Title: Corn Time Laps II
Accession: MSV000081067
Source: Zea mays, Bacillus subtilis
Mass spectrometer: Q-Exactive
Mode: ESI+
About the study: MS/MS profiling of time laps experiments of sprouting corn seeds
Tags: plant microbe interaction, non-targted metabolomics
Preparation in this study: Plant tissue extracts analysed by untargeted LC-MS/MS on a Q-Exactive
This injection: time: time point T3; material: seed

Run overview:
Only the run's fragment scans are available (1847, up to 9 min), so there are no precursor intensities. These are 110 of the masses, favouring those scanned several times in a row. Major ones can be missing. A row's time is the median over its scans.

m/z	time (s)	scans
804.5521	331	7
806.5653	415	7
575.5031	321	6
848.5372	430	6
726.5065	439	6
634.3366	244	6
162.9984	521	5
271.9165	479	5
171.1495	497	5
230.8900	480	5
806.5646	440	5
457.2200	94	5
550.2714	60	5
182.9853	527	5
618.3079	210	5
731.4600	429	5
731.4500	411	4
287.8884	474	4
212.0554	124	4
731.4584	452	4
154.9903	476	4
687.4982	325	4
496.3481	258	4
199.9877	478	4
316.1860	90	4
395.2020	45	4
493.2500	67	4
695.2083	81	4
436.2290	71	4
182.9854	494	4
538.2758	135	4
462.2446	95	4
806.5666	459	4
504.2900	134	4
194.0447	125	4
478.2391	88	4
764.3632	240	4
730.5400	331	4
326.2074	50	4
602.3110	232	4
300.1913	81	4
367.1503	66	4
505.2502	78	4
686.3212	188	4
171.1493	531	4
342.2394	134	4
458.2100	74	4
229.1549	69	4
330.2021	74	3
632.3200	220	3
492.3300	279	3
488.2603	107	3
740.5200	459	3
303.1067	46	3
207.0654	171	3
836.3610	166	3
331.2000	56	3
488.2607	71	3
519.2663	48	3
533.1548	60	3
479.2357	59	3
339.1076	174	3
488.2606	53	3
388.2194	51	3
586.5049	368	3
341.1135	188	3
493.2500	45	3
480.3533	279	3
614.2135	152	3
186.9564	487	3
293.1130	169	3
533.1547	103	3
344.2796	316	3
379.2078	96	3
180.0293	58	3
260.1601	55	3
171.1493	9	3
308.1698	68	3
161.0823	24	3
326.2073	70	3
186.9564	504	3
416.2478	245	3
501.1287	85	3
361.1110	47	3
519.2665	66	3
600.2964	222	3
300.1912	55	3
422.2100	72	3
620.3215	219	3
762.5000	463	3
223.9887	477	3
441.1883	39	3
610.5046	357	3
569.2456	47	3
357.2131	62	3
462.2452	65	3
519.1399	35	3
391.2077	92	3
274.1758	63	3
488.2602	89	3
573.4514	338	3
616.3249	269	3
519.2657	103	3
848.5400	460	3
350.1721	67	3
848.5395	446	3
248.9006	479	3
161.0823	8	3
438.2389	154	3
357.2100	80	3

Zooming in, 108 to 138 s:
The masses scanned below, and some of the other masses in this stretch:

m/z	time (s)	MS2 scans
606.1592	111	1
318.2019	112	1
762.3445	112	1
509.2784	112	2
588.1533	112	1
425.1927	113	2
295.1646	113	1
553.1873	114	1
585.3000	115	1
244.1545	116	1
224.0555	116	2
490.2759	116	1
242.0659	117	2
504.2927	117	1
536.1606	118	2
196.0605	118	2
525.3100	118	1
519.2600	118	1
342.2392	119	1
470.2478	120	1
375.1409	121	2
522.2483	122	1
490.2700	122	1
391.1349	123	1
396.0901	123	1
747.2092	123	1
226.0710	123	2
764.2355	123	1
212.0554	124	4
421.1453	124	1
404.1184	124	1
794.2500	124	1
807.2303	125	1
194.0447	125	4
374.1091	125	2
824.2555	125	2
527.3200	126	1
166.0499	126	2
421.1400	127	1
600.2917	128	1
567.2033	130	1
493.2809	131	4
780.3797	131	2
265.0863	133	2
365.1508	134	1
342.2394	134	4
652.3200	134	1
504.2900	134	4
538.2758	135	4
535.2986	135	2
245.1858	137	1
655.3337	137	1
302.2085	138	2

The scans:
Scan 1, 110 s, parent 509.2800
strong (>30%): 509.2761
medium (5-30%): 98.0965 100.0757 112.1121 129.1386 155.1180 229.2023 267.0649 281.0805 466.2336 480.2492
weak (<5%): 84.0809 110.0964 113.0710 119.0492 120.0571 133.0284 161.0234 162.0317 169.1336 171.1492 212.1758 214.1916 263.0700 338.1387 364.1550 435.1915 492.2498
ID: By mass alone: 155.1180 C8H15N2O+, 129.1386 C7H17N2+, 113.0710 C5H9N2O+, 112.1121 C7H14N+, 110.0964 C7H12N+, 100.0757 C5H10NO+, 98.0965 C6H12N+, 84.0809 C5H10N+. Commonly read as 84.0809 (lysine or pipecolate immonium), though other structures fit. Formula: undetermined. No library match.

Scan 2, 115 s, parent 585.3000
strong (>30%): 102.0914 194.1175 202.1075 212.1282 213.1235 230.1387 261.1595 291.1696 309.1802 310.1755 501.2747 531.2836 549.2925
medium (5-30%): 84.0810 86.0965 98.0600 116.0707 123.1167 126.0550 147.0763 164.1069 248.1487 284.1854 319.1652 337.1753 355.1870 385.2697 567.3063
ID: By mass alone: 147.0763 C5H11N2O3+, 126.0550 C6H8NO2+, 123.1167 C9H15+, 116.0707 C5H10NO2+, 102.0914 C5H12NO+, 98.0600 C5H8NO+, 86.0965 C5H12N+, 84.0810 C5H10N+. Commonly read as 86.0965 (leucine or isoleucine immonium), 84.0810 (lysine or pipecolate immonium), though other structures fit. Candidate ion formulas, none certain: C32H45N2O6S+ 0.09. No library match.

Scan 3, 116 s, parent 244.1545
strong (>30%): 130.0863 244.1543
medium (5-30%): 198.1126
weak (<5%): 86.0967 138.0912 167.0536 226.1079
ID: The ion is C12H22NO4+.
Annotated peaks: 244.1543: C12H22NO4+ precursor | 198.1126: C10H16NO3+ (C2H6O lost) | 138.0912: C8H12NO+ | 130.0863: C6H12NO2+ | 86.0967: C5H12N+

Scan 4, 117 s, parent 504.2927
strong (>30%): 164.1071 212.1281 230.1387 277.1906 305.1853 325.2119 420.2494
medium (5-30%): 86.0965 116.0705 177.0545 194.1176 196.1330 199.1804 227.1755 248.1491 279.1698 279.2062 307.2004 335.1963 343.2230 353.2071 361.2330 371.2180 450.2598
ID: Best ion formula, uncertain: C23H42N3O9+.
Annotated peaks: 450.2598: C23H36N3O6+ (3 H2O lost) | 420.2494: C22H34N3O5+ | 371.2180: C18H31N2O6+ | 361.2330: C17H33N2O6+ | 353.2071: C18H29N2O5+ | 343.2230: C17H31N2O5+ | 325.2119: C17H29N2O4+ | 307.2004: C17H27N2O3+ | 279.2062: C16H27N2O2+ | 279.1698: C15H23N2O3+ | 277.1906: C16H25N2O2+ | 248.1491: C11H22NO5+ | 230.1387: C11H20NO4+ | 227.1755: C12H23N2O2+ | 212.1281: C11H18NO3+ | 199.1804: C11H23N2O+ | 196.1330: C11H18NO2+ | 194.1176: C11H16NO2+ | 177.0545: C10H9O3+ | 164.1071: C10H14NO+ | 116.0705: C5H10NO2+ | 86.0965: C5H12N+

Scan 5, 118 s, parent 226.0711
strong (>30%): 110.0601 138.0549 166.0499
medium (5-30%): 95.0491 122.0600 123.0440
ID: Tentatively HDMBOA, COc1ccc2c(c1)OC(O)C(=O)N2OC (C10H11NO5, [M+H]+).
Annotated peaks: 166.0499: C8H8NO3+ (C2H4O2 lost) | 138.0549: C7H8NO2+ (C3H4O3 lost) | 123.0440: C7H7O2+ | 122.0600: C7H8NO+ | 110.0601: C6H8NO+ | 95.0491: C6H7O+
Candidates for C10H11NO5 [M+H]+, with the chance of each: HDMBOA, COc1ccc2c(c1)OC(O)C(=O)N2OC: 66% | COC(=O)C(=O)Nc1cc(OC)ccc1O (in silico): 3% | other: 31%

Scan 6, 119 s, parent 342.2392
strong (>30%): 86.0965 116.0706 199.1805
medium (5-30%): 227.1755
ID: C17H32N3O4+; most likely C17H31N3O4 as [M+H]+. No structure assigned.
Annotated peaks: 227.1755: C12H23N2O2+ | 199.1805: C11H23N2O+ | 116.0706: C5H10NO2+ | 86.0965: C5H12N+
Candidates for C17H31N3O4 [M+H]+, with the chance of each: Ile-Ile-Pro, CCC(C)C(N)C(=O)NC(C(=O)N1CCCC1C(=O)O)C(C)CC: 10% | Leu-Leu-Pro, CC(C)CC(N)C(=O)NC(CC(C)C)C(=O)N1CCCC1C(=O)O: 6% | Leu-Ile-Pro, CCC(C)C(NC(=O)C(N)CC(C)C)C(=O)N1CCCC1C(=O)O: 5% | Ile-Leu-Pro, CCC(C)C(N)C(=O)NC(CC(C)C)C(=O)N1CCCC1C(=O)O: 5% | other: 74%

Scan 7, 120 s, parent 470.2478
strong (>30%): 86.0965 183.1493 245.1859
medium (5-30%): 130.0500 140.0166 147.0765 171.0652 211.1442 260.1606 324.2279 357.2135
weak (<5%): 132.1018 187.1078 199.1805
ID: By mass alone: 147.0765 C5H11N2O3+, 130.0500 C5H8NO3+, 86.0965 C5H12N+. Commonly read as 86.0965 (leucine or isoleucine immonium), though other structures fit. Candidate ion formulas, none certain: C26H36N3O3S+ 0.26; C20H37N3NaO8+ 0.09. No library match.

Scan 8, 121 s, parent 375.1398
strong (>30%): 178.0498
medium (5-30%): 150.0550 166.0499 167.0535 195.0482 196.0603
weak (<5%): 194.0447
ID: [M+NH4]+ of C15H19NO9; a weak lead is HMBOA + O-Hex, COc1ccc2c(c1)OC(OC1OC(CO)C(O)C(O)C1O)C(=O)N2 or something close to it.
Annotated peaks: 196.0603: C9H10NO4+ | 194.0447: C9H8NO4+ | 178.0498: C9H8NO3+ | 166.0499: C8H8NO3+ | 150.0550: C8H8NO2+

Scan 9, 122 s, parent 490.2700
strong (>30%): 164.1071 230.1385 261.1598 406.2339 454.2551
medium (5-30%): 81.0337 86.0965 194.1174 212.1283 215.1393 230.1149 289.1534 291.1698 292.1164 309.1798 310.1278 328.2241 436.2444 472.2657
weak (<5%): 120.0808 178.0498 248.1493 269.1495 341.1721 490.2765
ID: By mass alone: 164.1071 C10H14NO+, 86.0965 C5H12N+, 81.0337 C5H5O+. Formula: undetermined. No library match.

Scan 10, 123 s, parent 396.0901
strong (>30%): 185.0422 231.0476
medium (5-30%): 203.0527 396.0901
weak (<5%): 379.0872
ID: Likely DIMBOA + O-Hex, COc1ccc2c(c1)OC(OC1OC(CO)C(O)C(O)C1O)C(=O)N2O or a close isomer (C15H19NO10, [M+Na]+).
Annotated peaks: 396.0901: C15H19NNaO10+ precursor | 231.0476: C7H12NaO7+ | 203.0527: C6H12NaO6+ | 185.0422: C6H10NaO5+

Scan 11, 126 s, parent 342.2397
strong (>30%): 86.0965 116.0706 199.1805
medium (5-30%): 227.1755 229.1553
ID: C17H32N3O4+; most likely C17H31N3O4 as [M+H]+. No structure assigned.
Annotated peaks: 229.1553: C11H21N2O3+ | 227.1755: C12H23N2O2+ | 199.1805: C11H23N2O+ | 116.0706: C5H10NO2+ | 86.0965: C5H12N+
Candidates for C17H31N3O4 [M+H]+, with the chance of each: Ile-Ile-Pro, CCC(C)C(N)C(=O)NC(C(=O)N1CCCC1C(=O)O)C(C)CC: 10% | Leu-Leu-Pro, CC(C)CC(N)C(=O)NC(CC(C)C)C(=O)N1CCCC1C(=O)O: 6% | Leu-Ile-Pro, CCC(C)C(NC(=O)C(N)CC(C)C)C(=O)N1CCCC1C(=O)O: 5% | Ile-Leu-Pro, CCC(C)C(N)C(=O)NC(CC(C)C)C(=O)N1CCCC1C(=O)O: 5% | other: 74%

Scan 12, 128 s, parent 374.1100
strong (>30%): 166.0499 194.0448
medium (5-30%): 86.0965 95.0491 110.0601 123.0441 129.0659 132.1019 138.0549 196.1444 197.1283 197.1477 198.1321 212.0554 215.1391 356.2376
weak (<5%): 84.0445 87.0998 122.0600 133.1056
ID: Elutes with scan 10, and the two masses fit one molecule, C15H19NO10, as [M+Na]+ there and [M+H]+ here. [M+H]+ of C15H19NO10; a weak lead is DIMBOA + O-Hex, COc1ccc2c(c1)OC(OC1OC(CO)C(O)C(O)C1O)C(=O)N2O or something close to it. Likely class: Organooxygen compounds.
Annotated peaks: 212.0554: C9H10NO5+ | 194.0448: C9H8NO4+ | 166.0499: C8H8NO3+ | 138.0549: C7H8NO2+ | 132.1019: C6H14NO2+ | 123.0441: C7H7O2+ | 122.0600: C7H8NO+ | 110.0601: C6H8NO+ | 95.0491: C6H7O+ | 86.0965: C5H12N+ | 84.0445: C4H6NO+

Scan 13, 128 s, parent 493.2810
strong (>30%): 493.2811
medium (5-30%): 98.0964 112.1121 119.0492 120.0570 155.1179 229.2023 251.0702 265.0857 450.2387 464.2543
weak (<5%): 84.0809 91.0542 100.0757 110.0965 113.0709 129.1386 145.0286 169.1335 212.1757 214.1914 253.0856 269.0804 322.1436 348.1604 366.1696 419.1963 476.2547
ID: [M+H]+ of C28H36N4O4; a weak lead is O=C1C2c3cc(ccc3OC2c2ccc(O)cc2)C2CC(O)=NCCCN1CCCCNCCCN2 or something close to it. Likely class: 2-arylbenzofuran flavonoids.
Annotated peaks: 493.2811: C28H37N4O4+ precursor | 476.2547: C28H34N3O4+ (NH3 lost) | 464.2543: C27H34N3O4+ (CH3N lost) | 450.2387: C26H32N3O4+ (C2H5N lost) | 419.1963: C25H27N2O4+ (C3H10N2 lost) | 366.1696: C22H24NO4+ | 348.1604: C22H22NO3+ | 322.1436: C20H20NO3+ | 269.0804: C16H13O4+ | 265.0857: C17H13O3+ | 253.0856: C16H13O3+ | 251.0702: C16H11O3+ | 229.2023: C11H25N4O+ | 214.1914: C11H24N3O+ | 212.1757: C11H22N3O+ | 169.1335: C9H17N2O+ | 155.1179: C8H15N2O+ | 145.0286: C9H5O2+ | 129.1386: C7H17N2+ | 120.0570: C8H8O+• | 119.0492: C8H7O+ | 113.0709: C5H9N2O+ | 112.1121: C7H14N+ | 110.0965: C7H12N+ | 100.0757: C5H10NO+ | 98.0964: C6H12N+ | 91.0542: C7H7+ | 84.0809: C5H10N+
Candidates for C28H36N4O4 [M+H]+, with the chance of each: O=C1C2c3cc(ccc3OC2c2ccc(O)cc2)C2CC(O)=NCCCN1CCCCNCCCN2: 35% | O=C1CC2NCCCNCCCCN(CCCN1)C(=O)C=Cc1ccc(O)c(c1)Oc1ccc2cc1: 12% | O=C1CC2NCCCNCCCCN(CCCN1)C(=O)C1c3c(cccc32)OC1c1ccc(O)cc1: 11% | O=C1CC2NCCCCNCCCN(CCCN1)C(=O)C1c3cc2ccc3OC1c1ccc(O)cc1: 6% | other: 36%

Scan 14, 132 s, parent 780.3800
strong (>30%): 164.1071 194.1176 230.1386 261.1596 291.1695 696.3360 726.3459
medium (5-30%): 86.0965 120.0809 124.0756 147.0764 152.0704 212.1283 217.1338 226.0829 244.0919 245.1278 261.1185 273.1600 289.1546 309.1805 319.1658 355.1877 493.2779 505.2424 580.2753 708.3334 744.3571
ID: Losses from the precursor: 2 H2O to 744.3571, 3 H2O to 726.3459. By mass alone: 164.1071 C10H14NO+, 147.0764 C5H11N2O3+, 120.0809 C8H10N+, 86.0965 C5H12N+. Formula: undetermined. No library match.

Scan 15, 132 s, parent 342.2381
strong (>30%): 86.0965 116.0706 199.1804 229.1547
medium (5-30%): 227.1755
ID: [M+H]+ of C17H31N3O4; a weak lead is Ile-Ile-Pro, CCC(C)C(N)C(=O)NC(C(=O)N1CCCC1C(=O)O)C(C)CC or something close to it. Likely class: Carboxylic acids and derivatives.
Annotated peaks: 229.1547: C11H21N2O3+ | 227.1755: C12H23N2O2+ | 199.1804: C11H23N2O+ | 116.0706: C5H10NO2+ | 86.0965: C5H12N+
Candidates for C17H31N3O4 [M+H]+, with the chance of each: Ile-Ile-Pro, CCC(C)C(N)C(=O)NC(C(=O)N1CCCC1C(=O)O)C(C)CC: 25% | Ile-Leu-Pro, CCC(C)C(N)C(=O)NC(CC(C)C)C(=O)N1CCCC1C(=O)O: 8% | Leu-Ile-Pro, CCC(C)C(NC(=O)C(N)CC(C)C)C(=O)N1CCCC1C(=O)O: 5% | Leu-Leu-Pro, CC(C)CC(N)C(=O)NC(CC(C)C)C(=O)N1CCCC1C(=O)O: 5% | other: 57%

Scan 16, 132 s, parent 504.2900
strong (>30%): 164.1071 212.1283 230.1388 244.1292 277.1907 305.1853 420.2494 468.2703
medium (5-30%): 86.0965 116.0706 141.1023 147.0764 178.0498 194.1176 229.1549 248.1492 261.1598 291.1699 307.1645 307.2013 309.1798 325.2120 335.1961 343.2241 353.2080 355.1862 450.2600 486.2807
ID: Best ion formula, uncertain: C23H42N3O9+.
Annotated peaks: 486.2807: C23H40N3O8+ (H2O lost) | 468.2703: C23H38N3O7+ (2 H2O lost) | 450.2600: C23H36N3O6+ (3 H2O lost) | 420.2494: C22H34N3O5+ | 355.1862: C17H27N2O6+ | 353.2080: C18H29N2O5+ | 343.2241: C17H31N2O5+ | 325.2120: C17H29N2O4+ | 309.1798: C16H25N2O4+ | 307.2013: C17H27N2O3+ | 277.1907: C16H25N2O2+ | 261.1598: C15H21N2O2+ | 248.1492: C11H22NO5+ | 244.1292: C10H18N3O4+ | 230.1388: C11H20NO4+ | 229.1549: C11H21N2O3+ | 212.1283: C11H18NO3+ | 194.1176: C11H16NO2+ | 178.0498: C9H8NO3+ | 164.1071: C10H14NO+ | 147.0764: C5H11N2O3+ | 141.1023: C7H13N2O+ | 116.0706: C5H10NO2+ | 86.0965: C5H12N+

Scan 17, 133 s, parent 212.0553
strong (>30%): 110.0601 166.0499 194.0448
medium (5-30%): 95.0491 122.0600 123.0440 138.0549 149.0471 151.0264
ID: Likely DIMBOA, COc1ccc2c(c1)OC(O)C(=O)N2O (C9H9NO5, [M+H]+). Likely class: Benzoxazines.
Annotated peaks: 194.0448: C9H8NO4+ (H2O lost) | 166.0499: C8H8NO3+ (CH2O2 lost) | 138.0549: C7H8NO2+ (C2H2O3 lost) | 123.0440: C7H7O2+ (C2H3NO3 lost) | 122.0600: C7H8NO+ (C2H2O4 lost) | 110.0601: C6H8NO+ | 95.0491: C6H7O+
Candidates for C9H9NO5 [M+H]+, with the chance of each: DIMBOA, COc1ccc2c(c1)OC(O)C(=O)N2O: 80% | other: 20%

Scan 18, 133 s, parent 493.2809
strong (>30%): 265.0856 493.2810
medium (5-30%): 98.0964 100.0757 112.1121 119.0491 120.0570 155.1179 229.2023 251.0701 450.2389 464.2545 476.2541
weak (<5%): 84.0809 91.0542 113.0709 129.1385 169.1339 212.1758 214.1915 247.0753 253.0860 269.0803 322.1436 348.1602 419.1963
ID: [M+H]+ of C28H36N4O4; a weak lead is O=C1C2c3cc(ccc3OC2c2ccc(O)cc2)C2CC(O)=NCCCN1CCCCNCCCN2 or something close to it. Likely class: 2-arylbenzofuran flavonoids.
Annotated peaks: 493.2810: C28H37N4O4+ precursor | 476.2541: C28H34N3O4+ (NH3 lost) | 464.2545: C27H34N3O4+ (CH3N lost) | 450.2389: C26H32N3O4+ (C2H5N lost) | 419.1963: C25H27N2O4+ (C3H10N2 lost) | 348.1602: C22H22NO3+ | 322.1436: C20H20NO3+ | 269.0803: C16H13O4+ | 265.0856: C17H13O3+ | 253.0860: C16H13O3+ | 251.0701: C16H11O3+ | 247.0753: C17H11O2+ | 229.2023: C11H25N4O+ | 214.1915: C11H24N3O+ | 212.1758: C11H22N3O+ | 169.1339: C9H17N2O+ | 155.1179: C8H15N2O+ | 129.1385: C7H17N2+ | 120.0570: C8H8O+• | 119.0491: C8H7O+ | 113.0709: C5H9N2O+ | 112.1121: C7H14N+ | 100.0757: C5H10NO+ | 98.0964: C6H12N+ | 91.0542: C7H7+ | 84.0809: C5H10N+
Candidates for C28H36N4O4 [M+H]+, with the chance of each: O=C1C2c3cc(ccc3OC2c2ccc(O)cc2)C2CC(O)=NCCCN1CCCCNCCCN2: 35% | O=C1CC2NCCCNCCCCN(CCCN1)C(=O)C=Cc1ccc(O)c(c1)Oc1ccc2cc1: 12% | O=C1CC2NCCCNCCCCN(CCCN1)C(=O)C1c3c(cccc32)OC1c1ccc(O)cc1: 11% | O=C1CC2NCCCCNCCCN(CCCN1)C(=O)C1c3cc2ccc3OC1c1ccc(O)cc1: 6% | other: 36%

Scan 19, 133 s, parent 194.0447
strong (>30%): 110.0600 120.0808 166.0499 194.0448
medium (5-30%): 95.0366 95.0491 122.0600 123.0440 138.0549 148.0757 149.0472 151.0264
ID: Appears at about the same time as scan 17, and the two masses fit one molecule, C9H9NO5, as [M+H]+ there and [M+H-H2O]+ here. So this ion is probably C9H8NO4+.
Annotated peaks: 194.0448: C9H8NO4+ precursor | 166.0499: C8H8NO3+ (CO lost) | 149.0472: C8H7NO2+• | 138.0549: C7H8NO2+ (C2O2 lost) | 123.0440: C7H7O2+ (C2HNO2 lost) | 122.0600: C7H8NO+ (C2O3 lost) | 110.0600: C6H8NO+ (C3O3 lost) | 95.0491: C6H7O+ (C3HNO3 lost)

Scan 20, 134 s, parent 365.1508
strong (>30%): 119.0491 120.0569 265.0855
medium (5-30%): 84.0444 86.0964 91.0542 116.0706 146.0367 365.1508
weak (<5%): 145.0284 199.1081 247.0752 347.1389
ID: Best ion formula, uncertain: C16H26N2NaO4S+. This ion alone may not settle the call.
Annotated peaks: 365.1508: C16H26N2NaO4S+ precursor | 347.1389: C16H24N2NaO3S+ (H2O lost) | 265.0855: C12H18NaO3S+ | 199.1081: C9H15N2O3+ | 145.0284: C9H5O2+ | 120.0569: C8H8O+• | 119.0491: C8H7O+ | 116.0706: C5H10NO2+ | 91.0542: C7H7+ | 86.0964: C5H12N+ | 84.0444: C4H6NO+

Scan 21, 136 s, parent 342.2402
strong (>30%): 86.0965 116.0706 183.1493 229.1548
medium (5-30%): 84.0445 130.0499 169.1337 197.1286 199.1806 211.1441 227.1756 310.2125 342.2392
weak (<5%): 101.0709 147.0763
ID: C17H32N3O4+; most likely C17H31N3O4 as [M+H]+. No structure assigned.
Annotated peaks: 342.2392: C17H32N3O4+ precursor | 310.2125: C16H28N3O3+ (CH4O lost) | 229.1548: C11H21N2O3+ | 227.1756: C12H23N2O2+ | 211.1441: C11H19N2O2+ | 199.1806: C11H23N2O+ | 197.1286: C10H17N2O2+ | 183.1493: C10H19N2O+ | 169.1337: C9H17N2O+ | 147.0763: C5H11N2O3+ | 130.0499: C5H8NO3+ | 116.0706: C5H10NO2+ | 101.0709: C4H9N2O+ | 86.0965: C5H12N+ | 84.0445: C4H6NO+

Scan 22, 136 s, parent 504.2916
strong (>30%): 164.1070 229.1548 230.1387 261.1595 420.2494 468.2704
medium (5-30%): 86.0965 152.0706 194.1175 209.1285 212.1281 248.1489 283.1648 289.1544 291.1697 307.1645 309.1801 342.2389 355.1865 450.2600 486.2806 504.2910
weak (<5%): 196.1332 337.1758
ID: Best ion formula, uncertain: C23H42N3O9+.
Annotated peaks: 504.2910: C23H42N3O9+ precursor | 486.2806: C23H40N3O8+ (H2O lost) | 468.2704: C23H38N3O7+ (2 H2O lost) | 450.2600: C23H36N3O6+ (3 H2O lost) | 420.2494: C22H34N3O5+ | 355.1865: C17H27N2O6+ | 342.2389: C17H32N3O4+ | 309.1801: C16H25N2O4+ | 283.1648: C14H23N2O4+ | 261.1595: C15H21N2O2+ | 248.1489: C11H22NO5+ | 230.1387: C11H20NO4+ | 229.1548: C11H21N2O3+ | 212.1281: C11H18NO3+ | 209.1285: C11H17N2O2+ | 196.1332: C11H18NO2+ | 194.1175: C11H16NO2+ | 164.1070: C10H14NO+ | 152.0706: C8H10NO2+ | 86.0965: C5H12N+

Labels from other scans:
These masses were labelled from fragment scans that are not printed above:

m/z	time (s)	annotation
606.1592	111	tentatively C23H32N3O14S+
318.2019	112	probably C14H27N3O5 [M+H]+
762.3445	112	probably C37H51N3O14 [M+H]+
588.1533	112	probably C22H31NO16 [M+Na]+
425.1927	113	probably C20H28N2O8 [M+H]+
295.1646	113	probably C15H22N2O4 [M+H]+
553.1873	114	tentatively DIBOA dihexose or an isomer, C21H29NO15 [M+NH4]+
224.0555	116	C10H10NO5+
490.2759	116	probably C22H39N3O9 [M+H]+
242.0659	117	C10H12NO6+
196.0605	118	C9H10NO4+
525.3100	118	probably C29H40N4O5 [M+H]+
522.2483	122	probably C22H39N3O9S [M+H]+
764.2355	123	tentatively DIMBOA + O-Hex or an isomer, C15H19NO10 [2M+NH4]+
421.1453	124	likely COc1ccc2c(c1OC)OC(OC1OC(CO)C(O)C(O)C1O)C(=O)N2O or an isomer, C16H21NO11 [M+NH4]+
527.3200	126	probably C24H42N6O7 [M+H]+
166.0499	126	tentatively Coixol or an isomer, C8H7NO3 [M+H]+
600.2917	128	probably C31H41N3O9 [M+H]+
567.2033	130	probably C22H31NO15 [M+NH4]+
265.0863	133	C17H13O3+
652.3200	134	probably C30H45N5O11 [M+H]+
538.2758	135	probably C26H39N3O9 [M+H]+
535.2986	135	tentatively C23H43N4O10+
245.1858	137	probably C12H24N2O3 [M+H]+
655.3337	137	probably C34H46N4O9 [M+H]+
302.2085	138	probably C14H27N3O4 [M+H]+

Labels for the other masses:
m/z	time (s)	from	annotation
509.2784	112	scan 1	unassigned
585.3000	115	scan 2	unassigned
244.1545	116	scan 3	C12H22NO4+
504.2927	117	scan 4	tentatively C23H42N3O9+
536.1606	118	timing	probably [M+H]+ of the molecule that gives 553.1873 (tentatively DIBOA dihexose or an isomer)
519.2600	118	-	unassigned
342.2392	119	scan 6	probably C17H31N3O4 [M+H]+
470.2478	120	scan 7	unassigned
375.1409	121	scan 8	tentatively HMBOA + O-Hex or an isomer, C15H19NO9 [M+NH4]+
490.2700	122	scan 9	unassigned
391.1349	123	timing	probably [M+NH4]+ of the molecule that gives 396.0901 (likely DIMBOA + O-Hex or an isomer)
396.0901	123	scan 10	likely DIMBOA + O-Hex or an isomer, C15H19NO10 [M+Na]+
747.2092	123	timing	probably [2M+H]+ of the molecule that gives 764.2355 (tentatively DIMBOA + O-Hex or an isomer)
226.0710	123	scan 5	tentatively HDMBOA, C10H11NO5 [M+H]+
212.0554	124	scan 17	likely DIMBOA, C9H9NO5 [M+H]+
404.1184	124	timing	probably [M+H]+ of the molecule that gives 421.1453 (C16H21NO11)
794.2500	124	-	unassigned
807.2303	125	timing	probably [2M+H]+ of the molecule that gives 421.1453 (C16H21NO11)
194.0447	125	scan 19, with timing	probably [M+H-H2O]+ of the molecule that gives 212.0554 (likely DIMBOA)
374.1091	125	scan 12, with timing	probably [M+H]+ of the molecule that gives 396.0901 (likely DIMBOA + O-Hex or an isomer)
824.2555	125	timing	probably [2M+NH4]+ of the molecule that gives 421.1453 (C16H21NO11)
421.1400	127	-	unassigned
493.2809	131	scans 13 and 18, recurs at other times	tentatively O=C1C2c3cc(ccc3OC2c2ccc(O)cc2)C2CC(O)=NCCCN1CCCCNCCCN2 or an isomer, C28H36N4O4 [M+H]+ (perhaps background, or a peak's tail)
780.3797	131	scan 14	unassigned
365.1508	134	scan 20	tentatively C16H26N2NaO4S+
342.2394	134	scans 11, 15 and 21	tentatively Ile-Ile-Pro or an isomer, C17H31N3O4 [M+H]+
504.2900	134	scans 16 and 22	tentatively C23H42N3O9+

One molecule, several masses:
- At 114 s, 2 masses probably come from one molecule, tentatively DIBOA dihexose or an isomer (C21H29NO15): 553.1873 [M+NH4]+ and 536.1606 [M+H]+.
- At 123 s, 3 masses probably come from one molecule, likely DIMBOA + O-Hex or an isomer (C15H19NO10): 396.0901 [M+Na]+, 374.1091 [M+H]+ and 391.1349 [M+NH4]+.
- At 123 s, 2 masses probably come from one molecule, tentatively DIMBOA + O-Hex or an isomer (C15H19NO10): 764.2355 [2M+NH4]+ and 747.2092 [2M+H]+.
- At 124 s, 2 masses probably come from one molecule, likely DIMBOA (C9H9NO5): 212.0554 [M+H]+ and 194.0447 [M+H-H2O]+.
- At 124 s, 4 masses probably come from one molecule, likely COc1ccc2c(c1OC)OC(OC1OC(CO)C(O)C(O)C1O)C(=O)N2O or an isomer (C16H21NO11): 421.1453 [M+NH4]+, 404.1184 [M+H]+, 807.2303 [2M+H]+ and 824.2555 [2M+NH4]+.